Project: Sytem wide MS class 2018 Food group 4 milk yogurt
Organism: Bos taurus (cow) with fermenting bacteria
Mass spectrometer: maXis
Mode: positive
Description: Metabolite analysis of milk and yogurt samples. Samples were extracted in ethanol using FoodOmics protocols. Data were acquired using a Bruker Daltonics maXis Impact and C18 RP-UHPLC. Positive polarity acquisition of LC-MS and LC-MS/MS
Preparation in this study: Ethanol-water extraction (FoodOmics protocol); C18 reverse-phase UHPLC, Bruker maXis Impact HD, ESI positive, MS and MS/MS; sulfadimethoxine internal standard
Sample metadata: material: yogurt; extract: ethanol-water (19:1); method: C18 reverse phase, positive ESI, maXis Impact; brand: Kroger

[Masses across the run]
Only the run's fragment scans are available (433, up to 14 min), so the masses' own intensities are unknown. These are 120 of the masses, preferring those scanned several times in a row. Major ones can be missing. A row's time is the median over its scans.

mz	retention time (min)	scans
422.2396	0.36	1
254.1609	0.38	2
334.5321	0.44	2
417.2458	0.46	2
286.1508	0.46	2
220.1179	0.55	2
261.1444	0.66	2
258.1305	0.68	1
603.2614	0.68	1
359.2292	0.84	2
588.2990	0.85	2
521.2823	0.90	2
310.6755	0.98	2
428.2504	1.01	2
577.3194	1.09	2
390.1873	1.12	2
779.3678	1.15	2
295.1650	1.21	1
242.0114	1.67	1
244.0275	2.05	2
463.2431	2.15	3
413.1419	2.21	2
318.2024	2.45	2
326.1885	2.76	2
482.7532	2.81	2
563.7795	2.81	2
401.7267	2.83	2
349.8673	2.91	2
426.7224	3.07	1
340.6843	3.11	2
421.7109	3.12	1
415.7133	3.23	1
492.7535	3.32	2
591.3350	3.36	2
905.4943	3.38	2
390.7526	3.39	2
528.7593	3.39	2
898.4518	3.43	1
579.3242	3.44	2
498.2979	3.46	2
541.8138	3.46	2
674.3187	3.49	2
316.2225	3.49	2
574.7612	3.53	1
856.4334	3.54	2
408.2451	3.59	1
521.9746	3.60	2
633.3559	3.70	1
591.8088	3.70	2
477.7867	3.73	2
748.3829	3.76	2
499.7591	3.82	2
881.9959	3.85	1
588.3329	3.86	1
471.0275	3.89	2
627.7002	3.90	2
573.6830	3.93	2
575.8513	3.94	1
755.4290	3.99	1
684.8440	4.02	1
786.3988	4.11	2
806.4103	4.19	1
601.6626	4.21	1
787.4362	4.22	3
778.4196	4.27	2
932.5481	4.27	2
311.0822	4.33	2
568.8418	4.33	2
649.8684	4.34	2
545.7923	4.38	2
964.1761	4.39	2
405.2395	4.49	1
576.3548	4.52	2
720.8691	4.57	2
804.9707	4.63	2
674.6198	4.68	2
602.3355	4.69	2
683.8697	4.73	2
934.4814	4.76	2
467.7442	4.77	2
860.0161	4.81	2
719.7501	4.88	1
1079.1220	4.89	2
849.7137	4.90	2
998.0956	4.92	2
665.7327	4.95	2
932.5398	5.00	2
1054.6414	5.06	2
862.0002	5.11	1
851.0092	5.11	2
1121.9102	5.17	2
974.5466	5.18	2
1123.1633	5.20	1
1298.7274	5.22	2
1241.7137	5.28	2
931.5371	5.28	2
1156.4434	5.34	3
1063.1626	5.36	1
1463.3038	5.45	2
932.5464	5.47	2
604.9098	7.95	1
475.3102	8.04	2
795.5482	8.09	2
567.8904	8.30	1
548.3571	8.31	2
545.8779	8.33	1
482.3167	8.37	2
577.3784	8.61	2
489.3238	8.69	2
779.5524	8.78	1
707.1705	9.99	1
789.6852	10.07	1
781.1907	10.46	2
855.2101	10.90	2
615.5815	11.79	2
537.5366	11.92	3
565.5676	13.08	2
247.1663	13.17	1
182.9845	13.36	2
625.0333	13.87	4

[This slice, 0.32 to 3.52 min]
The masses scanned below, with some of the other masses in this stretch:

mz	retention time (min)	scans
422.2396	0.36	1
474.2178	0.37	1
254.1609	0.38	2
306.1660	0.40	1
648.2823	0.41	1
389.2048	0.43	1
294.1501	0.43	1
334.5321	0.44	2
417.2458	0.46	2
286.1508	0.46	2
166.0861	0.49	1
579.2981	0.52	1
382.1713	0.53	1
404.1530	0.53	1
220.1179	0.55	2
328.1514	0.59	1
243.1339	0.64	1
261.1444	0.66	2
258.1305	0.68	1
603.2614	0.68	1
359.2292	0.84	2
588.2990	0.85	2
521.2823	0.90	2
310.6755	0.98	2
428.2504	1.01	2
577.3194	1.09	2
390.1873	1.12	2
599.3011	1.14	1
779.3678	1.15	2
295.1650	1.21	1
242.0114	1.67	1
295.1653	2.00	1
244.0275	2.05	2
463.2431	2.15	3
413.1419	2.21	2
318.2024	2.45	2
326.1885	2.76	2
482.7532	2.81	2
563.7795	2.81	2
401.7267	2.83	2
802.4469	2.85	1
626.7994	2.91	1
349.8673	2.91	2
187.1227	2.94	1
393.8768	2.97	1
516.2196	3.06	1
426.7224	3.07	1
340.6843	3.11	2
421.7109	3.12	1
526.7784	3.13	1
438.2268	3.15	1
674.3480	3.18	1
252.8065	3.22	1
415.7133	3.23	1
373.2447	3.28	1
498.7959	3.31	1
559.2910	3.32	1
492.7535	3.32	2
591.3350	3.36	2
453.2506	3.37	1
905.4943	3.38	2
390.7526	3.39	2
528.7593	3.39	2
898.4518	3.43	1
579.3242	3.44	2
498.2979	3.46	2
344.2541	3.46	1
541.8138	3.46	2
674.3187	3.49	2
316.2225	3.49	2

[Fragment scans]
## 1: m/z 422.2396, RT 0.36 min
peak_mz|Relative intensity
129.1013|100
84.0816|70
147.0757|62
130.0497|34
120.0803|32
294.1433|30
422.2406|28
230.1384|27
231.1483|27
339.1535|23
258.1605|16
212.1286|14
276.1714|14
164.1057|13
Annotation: [M+H]+ of C20H31N5O5; probably Lys-Phe-Gln, NCCCCC(N)C(=O)NC(Cc1ccccc1)C(=O)NC(CCC(N)=O)C(=O)O or a near isomer. (p = 0.71). Likely class: Polypeptides.
Peaks: 422.2406: C20H32N5O5+ (precursor); 339.1535: C14H21N5O5+•; 276.1714: C15H22N3O2+; 258.1605: C15H20N3O+; 231.1483: C14H19N2O+; 230.1384: C11H20NO4+; 212.1286: C11H18NO3+; 164.1057: C8H12N4+•; 147.0757: C5H11N2O3+; 130.0497: C5H8NO3+; 120.0803: C8H10N+; 84.0816: C5H10N+

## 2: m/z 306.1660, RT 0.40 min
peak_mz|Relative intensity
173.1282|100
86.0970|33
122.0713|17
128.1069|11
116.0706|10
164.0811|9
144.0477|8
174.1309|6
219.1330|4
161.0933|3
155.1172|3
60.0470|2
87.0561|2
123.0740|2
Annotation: Likely formula C12H23N3O6 ([M+H]+, ion C12H24N3O6+). (p = 0.99). Likely class: Polypeptides.
Peaks: 173.1282: C8H17N2O2+; 164.0811: C8H10N3O+; 128.1069: C7H14NO+; 122.0713: C6H8N3+; 116.0706: C5H10NO2+; 86.0970: C5H12N+
Possible structures for C12H23N3O6 [M+H]+ (probability): Ser-Leu-Ser, CC(C)CC(NC(=O)C(N)CO)C(=O)NC(CO)C(=O)O 17%; Leu-Ser-Ser, CC(C)CC(N)C(=O)NC(CO)C(=O)NC(CO)C(=O)O 3%; not listed 80%

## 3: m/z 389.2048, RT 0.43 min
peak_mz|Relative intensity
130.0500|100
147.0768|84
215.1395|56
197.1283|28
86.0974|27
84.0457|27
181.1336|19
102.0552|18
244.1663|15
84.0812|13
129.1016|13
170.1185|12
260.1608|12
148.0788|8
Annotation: Likely formula C16H28N4O7 ([M+H]+, ion C16H29N4O7+). (p = 0.97). Likely class: Polypeptides.
Peaks: 260.1608: C11H22N3O4+; 244.1663: C11H22N3O3+; 215.1395: C10H19N2O3+; 197.1283: C10H17N2O2+; 181.1336: C10H17N2O+; 170.1185: C9H16NO2+; 147.0768: C5H11N2O3+; 130.0500: C5H8NO3+; 129.1016: C6H13N2O+; 102.0552: C4H8NO2+; 86.0974: C5H12N+; 84.0812: C5H10N+
Possible structures for C16H28N4O7 [M+H]+ (probability): Glu-Leu-Gln, CC(C)CC(NC(=O)C(N)CCC(=O)O)C(=O)NC(CCC(N)=O)C(=O)O 15%; not listed 85%

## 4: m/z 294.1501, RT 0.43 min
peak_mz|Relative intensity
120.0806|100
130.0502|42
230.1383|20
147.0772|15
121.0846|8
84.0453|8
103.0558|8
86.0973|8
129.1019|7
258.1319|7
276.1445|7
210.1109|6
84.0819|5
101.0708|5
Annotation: Small ions: 130.0502 C5H8NO3+, 120.0806 C8H10N+. Possible markers: 120.0806 (phenylalanine immonium).

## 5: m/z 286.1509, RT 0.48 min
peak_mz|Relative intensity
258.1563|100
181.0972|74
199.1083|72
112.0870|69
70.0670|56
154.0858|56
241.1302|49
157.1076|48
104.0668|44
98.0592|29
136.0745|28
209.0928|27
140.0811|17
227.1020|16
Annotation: Ion formula C11H20N5O4+; adduct and structure open. (p = 0.97). Likely class: Carboxylic acids and derivatives.
Peaks: 258.1563: C10H20N5O3+ (CO lost); 241.1302: C10H17N4O3+ (CH3NO lost); 227.1020: C10H15N2O4+ (CH5N3 lost); 209.0928: C10H13N2O3+ (CH7N3O lost); 199.1083: C9H15N2O3+ (C2H5N3O lost); 181.0972: C9H13N2O2+; 157.1076: C6H13N4O+; 154.0858: C8H12NO2+; 140.0811: C6H10N3O+; 136.0745: C6H8N4+•; 112.0870: C5H10N3+; 98.0592: C5H8NO+
Possible structures for C11H19N5O4 [M+H]+ (probability): cyclo(L-arginyl-glutamyl), N=C(N)NCCCC1NC(=O)C(CCC(=O)O)NC1=O 26%; not listed 74%

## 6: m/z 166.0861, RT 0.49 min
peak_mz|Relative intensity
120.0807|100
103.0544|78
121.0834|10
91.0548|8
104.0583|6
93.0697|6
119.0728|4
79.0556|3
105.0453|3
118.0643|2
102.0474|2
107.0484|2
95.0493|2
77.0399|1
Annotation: [M+H]+ of Phenylalanine (C9H11NO2); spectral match. c1cccc(CC(N)C(=O)O)c1 Isomers are not excluded.
Peaks: 120.0807: C8H10N+ phenylalanine immonium; 118.0643: C8H8N+ (CH4O2 lost); 107.0484: C7H7O+ (C2H5NO lost); 103.0544: C8H7+ (CH5NO2 lost); 95.0493: C6H7O+ (C3H5NO lost); 93.0697: C7H9+ (C2H3NO2 lost); 91.0548: C7H7+ benzyl/tropylium

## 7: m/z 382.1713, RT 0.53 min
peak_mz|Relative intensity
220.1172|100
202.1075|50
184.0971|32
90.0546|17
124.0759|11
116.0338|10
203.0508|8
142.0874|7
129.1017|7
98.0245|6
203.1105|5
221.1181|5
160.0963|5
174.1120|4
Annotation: [M+H]+ of C15H27NO10; a weak lead is CC(C)(COC1OC(CO)C(O)C(O)C1O)C(O)C(=O)NCCC(=O)O or something close to it. (p = 0.66). Likely class: Fatty Acyls.
Peaks: 220.1172: C9H18NO5+; 202.1075: C9H16NO4+; 184.0971: C9H14NO3+; 174.1120: C8H16NO3+; 160.0963: C7H14NO3+; 124.0759: C7H10NO+; 116.0338: C4H6NO3+; 98.0245: C4H4NO2+; 90.0546: C3H8NO2+
Possible structures for C15H27NO10 [M+H]+ (probability): CC(C)(COC1OC(CO)C(O)C(O)C1O)C(O)C(=O)NCCC(=O)O 23%; not listed 77%

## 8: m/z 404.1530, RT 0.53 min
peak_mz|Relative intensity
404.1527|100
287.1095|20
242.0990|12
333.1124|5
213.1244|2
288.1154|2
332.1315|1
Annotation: Appears at about the same time as scan 7, and the two masses fit one molecule, C15H27NO10, as [M+H]+ there and [M+Na]+ here. The ion is then C15H27NNaO10+.
Peaks: 404.1527: C15H27NNaO10+ (precursor); 332.1315: C12H23NNaO8+ (C3H4O2 lost); 287.1095: C11H20NaO7+; 242.0990: C9H17NNaO5+
Possible structures for C15H27NO10 [M+Na]+ (probability): CC(C)(COC1OC(CO)C(O)C(O)C1O)C(O)C(=O)NCCC(=O)O 19%; not listed 81%

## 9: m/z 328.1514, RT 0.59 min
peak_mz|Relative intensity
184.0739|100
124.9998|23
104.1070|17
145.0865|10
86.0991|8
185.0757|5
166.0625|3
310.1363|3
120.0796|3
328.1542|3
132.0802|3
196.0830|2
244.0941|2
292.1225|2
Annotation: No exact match. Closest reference: LPC 10:0 ([M+H]+ 412.2459), shifted by -84.0939 (-C6H12). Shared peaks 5, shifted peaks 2. Likely C12H26NO7P, observed as [M+H]+. The scaffold is a hypothesis.
Peaks: 328.1542: C12H27NO7P+ (precursor); 184.0739: C5H15NO4P+; 145.0865: C7H13O3+; 124.9998: C2H6O4P+; 104.1070: C5H14NO+

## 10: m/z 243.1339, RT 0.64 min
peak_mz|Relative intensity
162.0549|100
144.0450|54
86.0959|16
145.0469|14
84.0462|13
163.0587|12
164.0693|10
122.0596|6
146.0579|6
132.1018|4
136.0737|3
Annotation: Ion formula C11H19N2O4+; adduct and structure open. Another ion of the same compound would help confirm this. (p = 0.98).
Peaks: 162.0549: C9H8NO2+; 144.0450: C9H6NO+; 132.1018: C6H14NO2+; 122.0596: C7H8NO+; 86.0959: C5H12N+

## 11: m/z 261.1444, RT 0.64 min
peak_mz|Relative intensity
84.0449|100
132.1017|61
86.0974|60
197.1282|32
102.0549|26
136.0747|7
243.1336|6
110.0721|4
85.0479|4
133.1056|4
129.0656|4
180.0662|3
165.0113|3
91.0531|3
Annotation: Ion formula C11H21N2O5+; adduct and structure open. (p = 1.00). Likely class: Carboxylic acids and derivatives.
Peaks: 243.1336: C11H19N2O4+ (H2O lost); 197.1282: C10H17N2O2+ (CH2O2 + H2O lost); 132.1017: C6H14NO2+; 102.0549: C4H8NO2+; 86.0974: C5H12N+; 84.0449: C4H6NO+

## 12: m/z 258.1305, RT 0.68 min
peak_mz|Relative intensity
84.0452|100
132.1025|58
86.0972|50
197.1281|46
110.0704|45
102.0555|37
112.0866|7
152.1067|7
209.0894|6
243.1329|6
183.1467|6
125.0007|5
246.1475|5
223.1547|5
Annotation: Small ions: 132.1025 C6H14NO2+, 112.0866 C5H10N3+, 102.0555 C4H8NO2+, 86.0972 C5H12N+. Possible markers: 86.0972 (leucine or isoleucine immonium).

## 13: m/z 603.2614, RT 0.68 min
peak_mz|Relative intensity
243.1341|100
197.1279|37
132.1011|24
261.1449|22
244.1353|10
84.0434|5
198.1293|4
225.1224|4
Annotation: Candidate ion formulas, none certain: C31H38F3N4O3S+, score 0.11.

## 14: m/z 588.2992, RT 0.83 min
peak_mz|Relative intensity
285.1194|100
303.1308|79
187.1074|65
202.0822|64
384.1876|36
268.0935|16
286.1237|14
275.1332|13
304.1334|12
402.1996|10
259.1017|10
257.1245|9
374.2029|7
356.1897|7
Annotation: Likely formula C24H41N7O10 ([M+H]+, ion C24H42N7O10+). (p = 0.96). Likely class: Carboxylic acids and derivatives.
Peaks: 356.1897: C10H26N7O7+; 303.1308: C11H19N4O6+; 275.1332: C8H17N7O4+•; 259.1017: C8H19O9+; 257.1245: C10H17N4O4+; 202.0822: C7H12N3O4+; 187.1074: C8H15N2O3+

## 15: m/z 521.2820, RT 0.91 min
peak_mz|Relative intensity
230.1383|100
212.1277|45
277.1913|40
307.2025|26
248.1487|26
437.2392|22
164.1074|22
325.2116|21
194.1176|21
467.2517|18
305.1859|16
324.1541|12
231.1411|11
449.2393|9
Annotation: Likely formula C22H40N4O10 ([M+H]+, ion C22H41N4O10+). (p = 0.92). Likely class: Carboxylic acids and derivatives.
Peaks: 467.2517: C22H35N4O7+ (3 H2O lost); 325.2116: C17H29N2O4+; 307.2025: C17H27N2O3+; 277.1913: C16H25N2O2+; 248.1487: C11H22NO5+; 230.1383: C11H20NO4+; 212.1277: C11H18NO3+; 194.1176: C11H16NO2+; 164.1074: C10H14NO+

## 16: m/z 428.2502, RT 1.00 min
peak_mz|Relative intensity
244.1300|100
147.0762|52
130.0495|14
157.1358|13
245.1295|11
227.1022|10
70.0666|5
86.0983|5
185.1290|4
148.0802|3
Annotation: Likely formula C19H33N5O6 ([M+H]+, ion C19H34N5O6+). (p = 0.98). Likely class: Polypeptides.
Peaks: 244.1300: C10H18N3O4+; 227.1022: C10H15N2O4+; 147.0762: C5H11N2O3+; 130.0495: C5H8NO3+
Possible structures for C19H33N5O6 [M+H]+ (probability): CCC(C)C(NC(=O)C(C)N)C(=O)N1CCCC1C(=O)NC(CCC(N)=O)C(=O)O (in silico) 10%; CC(C)CC(NC(=O)C(C)N)C(=O)N1CCCC1C(=O)NC(CCC(N)=O)C(=O)O (in silico) 7%; not listed 83%

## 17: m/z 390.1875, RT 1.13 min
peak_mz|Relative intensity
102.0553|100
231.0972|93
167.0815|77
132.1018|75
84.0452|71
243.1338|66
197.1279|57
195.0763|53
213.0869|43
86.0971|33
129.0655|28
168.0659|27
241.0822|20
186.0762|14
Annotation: [M+H]+ of C16H27N3O8; a weak lead is Glu-Glu-Ile, CCC(C)C(NC(=O)C(CCC(=O)O)NC(=O)C(N)CCC(=O)O)C(=O)O or something close to it. (p = 0.52).
Peaks: 243.1338: C11H19N2O4+; 241.0822: C10H13N2O5+; 231.0972: C9H15N2O5+; 213.0869: C9H13N2O4+; 197.1279: C10H17N2O2+; 195.0763: C9H11N2O3+; 186.0762: C8H12NO4+; 168.0659: C8H10NO3+; 167.0815: C8H11N2O2+; 132.1018: C6H14NO2+; 129.0655: C5H9N2O2+; 102.0553: C4H8NO2+; 86.0971: C5H12N+; 84.0452: C4H6NO+

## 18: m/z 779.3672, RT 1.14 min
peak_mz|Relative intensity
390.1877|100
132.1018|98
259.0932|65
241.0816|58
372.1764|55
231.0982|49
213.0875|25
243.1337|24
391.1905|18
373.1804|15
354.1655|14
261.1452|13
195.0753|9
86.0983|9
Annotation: Comes out with scan 17, and the two masses fit one molecule, C16H27N3O8, as [M+H]+ there and [2M+H]+ here. The ion is then C32H55N6O16+.
Peaks: 390.1877: C16H28N3O8+; 354.1655: C16H24N3O6+; 243.1337: C11H19N2O4+; 241.0816: C10H13N2O5+; 132.1018: C6H14NO2+

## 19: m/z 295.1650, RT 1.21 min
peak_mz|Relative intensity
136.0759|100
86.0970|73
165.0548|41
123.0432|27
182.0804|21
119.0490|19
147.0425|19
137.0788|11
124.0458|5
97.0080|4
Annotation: [M+H]+ of C15H22N2O4; a weak lead is H-Leu-Tyr-OH, CC(C)CC(N)C(=O)NC(Cc1ccc(O)cc1)C(=O)O or something close to it. (p = 0.57). Likely class: Carboxylic acids and derivatives.
Peaks: 182.0804: C9H12NO3+; 165.0548: C9H9O3+; 136.0759: C8H10NO+; 123.0432: C7H7O2+; 119.0490: C8H7O+; 86.0970: C5H12N+

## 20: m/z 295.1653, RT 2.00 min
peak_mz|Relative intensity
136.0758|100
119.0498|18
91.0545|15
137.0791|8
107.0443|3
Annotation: [M+H]+ of C15H22N2O4: H-Tyr-Leu-OH, CC(C)CC(NC(=O)C(N)Cc1ccc(O)cc1)C(=O)O, or an isomer much like it. (p = 0.95). Likely class: Carboxylic acids and derivatives.
Peaks: 136.0758: C8H10NO+; 119.0498: C8H7O+; 91.0545: C7H7+
Possible structures for C15H22N2O4 [M+H]+ (probability): H-Tyr-Leu-OH, CC(C)CC(NC(=O)C(N)Cc1ccc(O)cc1)C(=O)O 41%; H-Tyr-Ile-OH, CCC(C)C(NC(=O)C(N)Cc1ccc(O)cc1)C(=O)O 9%; not listed 50%

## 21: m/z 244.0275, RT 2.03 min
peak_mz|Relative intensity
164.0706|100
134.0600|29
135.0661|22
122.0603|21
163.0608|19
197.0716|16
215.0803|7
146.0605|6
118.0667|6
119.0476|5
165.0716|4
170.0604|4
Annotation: Neutral losses: SO3 to 164.0706. Candidate ion formulas, none certain: C9H10NO5S+, score 0.76. The first would be C9H9NO5S as [M+H]+. If C9H10NO5S+: assigned ions: 164.0706 C9H10NO2+, 146.0605 C9H8NO+, 134.0600 C8H8NO+, 122.0603 C7H8NO+.

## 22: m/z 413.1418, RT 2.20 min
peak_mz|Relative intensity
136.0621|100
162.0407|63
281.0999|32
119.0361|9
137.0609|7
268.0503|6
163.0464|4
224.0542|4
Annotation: Level 2: N6-Threonylcarbamoyladenosine | C15H20N6O8 | [M+H]+ | CC(O)C(NC(=O)Nc1ncnc2c1ncn2C1OC(CO)C(O)C1O)C(=O)O. Compound class: Nucleosides, nucleotides, and analogues > Purine nucleosides.
Peaks: 281.0999: C10H13N6O4+; 136.0621: C5H6N5+ protonated adenine; 119.0361: C5H3N4+

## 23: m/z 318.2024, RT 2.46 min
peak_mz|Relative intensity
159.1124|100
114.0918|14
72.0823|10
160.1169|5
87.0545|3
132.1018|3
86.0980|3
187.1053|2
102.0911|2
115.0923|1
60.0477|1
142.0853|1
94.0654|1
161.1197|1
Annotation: Likely formula C14H27N3O5 ([M+H]+, ion C14H28N3O5+). (p = 0.99). Likely class: Carboxylic acids and derivatives.
Peaks: 159.1124: C7H15N2O2+; 114.0918: C6H12NO+
Possible structures for C14H27N3O5 [M+H]+ (probability): Ser-Val-Leu, CC(C)CC(NC(=O)C(NC(=O)C(N)CO)C(C)C)C(=O)O 15%; Ser-Val-Ile, CCC(C)C(NC(=O)C(NC(=O)C(N)CO)C(C)C)C(=O)O 12%; not listed 73%

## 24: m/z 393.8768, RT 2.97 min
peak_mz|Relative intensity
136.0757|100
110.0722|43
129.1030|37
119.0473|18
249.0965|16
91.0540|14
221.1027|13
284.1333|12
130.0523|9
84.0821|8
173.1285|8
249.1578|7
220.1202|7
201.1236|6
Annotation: Small ions: 173.1285 C8H17N2O2+, 136.0757 C8H10NO+, 129.1030 C6H13N2O+, 91.0540 C7H7+. Possible markers: 136.0757 (tyrosine immonium).

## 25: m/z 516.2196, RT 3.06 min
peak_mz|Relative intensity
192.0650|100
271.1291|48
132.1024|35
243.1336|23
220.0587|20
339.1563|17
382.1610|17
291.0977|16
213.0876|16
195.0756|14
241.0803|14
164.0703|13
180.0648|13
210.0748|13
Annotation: Small ions: 132.1024 C6H14NO2+.

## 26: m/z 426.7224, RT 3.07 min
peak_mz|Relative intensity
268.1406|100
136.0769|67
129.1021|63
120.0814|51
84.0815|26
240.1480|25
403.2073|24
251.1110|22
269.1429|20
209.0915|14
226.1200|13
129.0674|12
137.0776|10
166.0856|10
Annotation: Small ions: 120.0814 C8H10N+, 84.0815 C5H10N+. Possible markers: 120.0814 (phenylalanine immonium), 84.0815 (lysine or pipecolate immonium).

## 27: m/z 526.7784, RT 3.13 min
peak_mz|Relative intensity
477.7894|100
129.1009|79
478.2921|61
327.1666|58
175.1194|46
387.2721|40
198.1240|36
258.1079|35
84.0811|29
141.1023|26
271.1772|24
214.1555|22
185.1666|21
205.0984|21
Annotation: Small ions: 141.1023 C7H13N2O+, 84.0811 C5H10N+. Possible markers: 84.0811 (lysine or pipecolate immonium).

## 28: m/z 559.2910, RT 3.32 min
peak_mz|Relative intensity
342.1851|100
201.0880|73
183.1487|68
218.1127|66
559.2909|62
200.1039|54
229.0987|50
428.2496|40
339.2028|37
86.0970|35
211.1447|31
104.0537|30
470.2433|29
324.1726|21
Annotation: Likely formula C24H42N6O7S ([M+H]+, ion C24H43N6O7S+). (p = 0.95). Likely class: Polypeptides.
Peaks: 559.2909: C24H43N6O7S+ (precursor); 470.2433: C21H36N5O5S+ (C3H7NO2 lost); 342.1851: C16H28N3O3S+; 339.2028: C16H27N4O4+; 229.0987: C8H15N5OS+•; 211.1447: C11H19N2O2+; 200.1039: C8H14N3O3+; 183.1487: C10H19N2O+; 104.0537: C4H10NS+; 86.0970: C5H12N+
Possible structures for C24H42N6O7S [M+H]+ (probability): CCC(C)C(NC(=O)C1CCCN1C(=O)C(N)CCSC)C(=O)NC(CCC(N)=O)C(=O)NC(C)C(=O)O 29%; CSCCC(N)C(=O)N1CCCC1C(=O)NC(CC(C)C)C(=O)NC(CCC(N)=O)C(=O)NC(C)C(=O)O (in silico) 5%; not listed 66%

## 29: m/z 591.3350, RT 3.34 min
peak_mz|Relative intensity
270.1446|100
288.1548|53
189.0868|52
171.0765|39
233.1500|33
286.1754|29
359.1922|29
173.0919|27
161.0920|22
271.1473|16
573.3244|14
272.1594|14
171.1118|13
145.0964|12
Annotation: Likely formula C25H46N6O10 ([M+H]+, ion C25H47N6O10+). (p = 0.98).
Peaks: 573.3244: C25H45N6O9+ (H2O lost); 288.1548: C12H22N3O5+; 286.1754: C13H24N3O4+; 270.1446: C12H20N3O4+; 189.0868: C7H13N2O4+; 173.0919: C7H13N2O3+; 171.0765: C7H11N2O3+; 161.0920: C6H13N2O3+; 145.0964: C6H13N2O2+

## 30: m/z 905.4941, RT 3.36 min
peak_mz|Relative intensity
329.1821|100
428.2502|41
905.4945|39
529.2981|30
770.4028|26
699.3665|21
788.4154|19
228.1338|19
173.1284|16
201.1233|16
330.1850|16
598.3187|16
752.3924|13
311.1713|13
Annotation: Likely formula C38H68N10O15 ([M+H]+, ion C38H69N10O15+). (p = 0.94).
Peaks: 905.4945: C38H69N10O15+ (precursor); 770.4028: C33H56N9O12+; 752.3924: C32H58N5O15+; 228.1338: C10H18N3O3+; 201.1233: C9H17N2O3+; 173.1284: C8H17N2O2+
Possible structures for C38H68N10O15 [M+H]+ (probability): CC(NC(=O)C(NC(=O)C(CO)NC(=O)C(NC(=O)C(NC(=O)C(CCC(N)=O)NC(=O)C(NC(=O)C(N)C(C)O)C(C)C)C(C)C)C(C)O)C(C)O)C(=O)NC(C(=O)O)C(C)C 10%; CC(C)CC(NC(=O)C(N)CO)C(=O)NC(CCC(N)=O)C(=O)NC(C(=O)NC(C(=O)NC(CO)C(=O)NC(C(=O)NC(C)C(=O)NC(C(=O)O)C(C)C)C(C)O)C(C)O)C(C)C (in silico) 4%; not listed 86%

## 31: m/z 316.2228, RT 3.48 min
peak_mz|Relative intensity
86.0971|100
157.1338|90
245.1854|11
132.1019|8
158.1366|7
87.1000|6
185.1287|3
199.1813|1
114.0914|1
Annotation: Likely formula C15H29N3O4 ([M+H]+, ion C15H30N3O4+). (p = 0.99).
Peaks: 245.1854: C12H25N2O3+ (C3H5NO lost); 157.1338: C8H17N2O+; 132.1019: C6H14NO2+; 86.0971: C5H12N+
Possible structures for C15H29N3O4 [M+H]+ (probability): Ala-Ile-Ile, CCC(C)C(NC(=O)C(NC(=O)C(C)N)C(C)CC)C(=O)O 8%; Ala-Ile-Leu, CCC(C)C(NC(=O)C(C)N)C(=O)NC(CC(C)C)C(=O)O 6%; Ala-Leu-Ile, CCC(C)C(NC(=O)C(CC(C)C)NC(=O)C(C)N)C(=O)O 5%; Ala-Leu-Leu, CC(C)CC(NC(=O)C(CC(C)C)NC(=O)C(C)N)C(=O)O 3%; not listed 78%

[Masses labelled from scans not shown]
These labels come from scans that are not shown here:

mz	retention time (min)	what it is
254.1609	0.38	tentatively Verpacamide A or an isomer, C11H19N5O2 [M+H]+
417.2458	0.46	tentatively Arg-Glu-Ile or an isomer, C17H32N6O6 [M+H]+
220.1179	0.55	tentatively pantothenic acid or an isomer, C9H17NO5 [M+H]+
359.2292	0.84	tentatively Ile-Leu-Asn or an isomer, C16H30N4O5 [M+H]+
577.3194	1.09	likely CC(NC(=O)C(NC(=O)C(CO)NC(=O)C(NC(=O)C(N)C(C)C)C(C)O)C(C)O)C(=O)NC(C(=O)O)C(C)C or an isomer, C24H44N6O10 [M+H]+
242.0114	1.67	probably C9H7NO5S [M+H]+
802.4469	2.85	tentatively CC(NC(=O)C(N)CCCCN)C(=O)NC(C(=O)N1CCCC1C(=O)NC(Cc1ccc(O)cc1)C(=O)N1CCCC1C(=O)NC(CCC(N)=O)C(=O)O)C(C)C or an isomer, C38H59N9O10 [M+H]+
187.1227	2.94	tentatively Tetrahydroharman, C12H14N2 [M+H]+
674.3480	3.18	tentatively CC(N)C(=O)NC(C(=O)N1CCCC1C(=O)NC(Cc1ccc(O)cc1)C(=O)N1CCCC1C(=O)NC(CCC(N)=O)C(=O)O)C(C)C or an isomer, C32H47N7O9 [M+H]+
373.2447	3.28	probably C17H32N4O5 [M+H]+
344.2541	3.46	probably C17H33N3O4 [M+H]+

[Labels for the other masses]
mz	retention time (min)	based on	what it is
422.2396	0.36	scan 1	likely Lys-Phe-Gln or an isomer, C20H31N5O5 [M+H]+
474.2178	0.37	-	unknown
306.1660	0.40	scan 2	probably C12H23N3O6 [M+H]+
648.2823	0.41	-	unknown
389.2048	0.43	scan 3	probably C16H28N4O7 [M+H]+
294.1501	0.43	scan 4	unknown
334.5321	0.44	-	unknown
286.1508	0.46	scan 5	C11H20N5O4+
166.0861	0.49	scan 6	putatively Phenylalanine, C9H11NO2 [M+H]+
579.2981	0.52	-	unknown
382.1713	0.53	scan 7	tentatively CC(C)(COC1OC(CO)C(O)C(O)C1O)C(O)C(=O)NCCC(=O)O or an isomer, C15H27NO10 [M+H]+
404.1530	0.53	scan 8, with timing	probably [M+Na]+ of the molecule that gives 382.1713 (C15H27NO10)
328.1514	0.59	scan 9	probably C12H26NO7P [M+H]+
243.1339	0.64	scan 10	probably C11H19N2O4+
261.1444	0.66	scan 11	C11H21N2O5+
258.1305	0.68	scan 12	unknown
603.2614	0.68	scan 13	unknown
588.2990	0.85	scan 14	probably C24H41N7O10 [M+H]+
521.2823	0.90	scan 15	probably C22H40N4O10 [M+H]+
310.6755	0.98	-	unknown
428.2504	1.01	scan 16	probably C19H33N5O6 [M+H]+
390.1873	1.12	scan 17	tentatively Glu-Glu-Ile or an isomer, C16H27N3O8 [M+H]+
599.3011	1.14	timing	probably [M+Na]+ of the molecule that gives 577.3194 (C24H44N6O10)
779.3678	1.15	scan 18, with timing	probably [2M+H]+ of the molecule that gives 390.1873 (tentatively Glu-Glu-Ile or an isomer)
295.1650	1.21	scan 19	tentatively H-Leu-Tyr-OH or an isomer, C15H22N2O4 [M+H]+
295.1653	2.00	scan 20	H-Tyr-Leu-OH or an isomer, C15H22N2O4 [M+H]+
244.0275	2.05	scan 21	unknown
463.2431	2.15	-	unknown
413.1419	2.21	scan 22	putatively N6-Threonylcarbamoyladenosine, C15H20N6O8 [M+H]+
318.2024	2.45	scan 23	probably C14H27N3O5 [M+H]+
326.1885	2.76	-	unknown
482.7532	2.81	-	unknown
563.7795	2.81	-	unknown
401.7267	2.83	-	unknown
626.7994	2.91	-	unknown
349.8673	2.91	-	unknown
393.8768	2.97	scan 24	unknown
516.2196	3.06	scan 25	unknown
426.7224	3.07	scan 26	unknown
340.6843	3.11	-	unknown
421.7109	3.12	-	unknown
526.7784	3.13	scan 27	unknown
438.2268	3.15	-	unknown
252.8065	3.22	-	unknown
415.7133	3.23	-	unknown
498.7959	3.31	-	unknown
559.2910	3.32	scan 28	probably C24H42N6O7S [M+H]+
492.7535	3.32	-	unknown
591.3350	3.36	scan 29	probably C25H46N6O10 [M+H]+
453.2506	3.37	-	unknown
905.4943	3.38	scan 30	probably C38H68N10O15 [M+H]+
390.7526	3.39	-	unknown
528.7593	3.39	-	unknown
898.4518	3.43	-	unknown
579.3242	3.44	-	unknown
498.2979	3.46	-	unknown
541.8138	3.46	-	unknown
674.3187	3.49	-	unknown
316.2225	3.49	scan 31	probably C15H29N3O4 [M+H]+

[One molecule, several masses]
- At 0.53 min, 2 masses probably come from one molecule, tentatively CC(C)(COC1OC(CO)C(O)C(O)C1O)C(O)C(=O)NCCC(=O)O or an isomer (C15H27NO10): 382.1713 [M+H]+ and 404.1530 [M+Na]+.
- At 1.09 min, 2 masses probably come from one molecule, likely CC(NC(=O)C(NC(=O)C(CO)NC(=O)C(NC(=O)C(N)C(C)C)C(C)O)C(C)O)C(=O)NC(C(=O)O)C(C)C or an isomer (C24H44N6O10): 577.3194 [M+H]+ and 599.3011 [M+Na]+.
- At 1.12 min, 2 masses probably come from one molecule, tentatively Glu-Glu-Ile or an isomer (C16H27N3O8): 390.1873 [M+H]+ and 779.3678 [2M+H]+.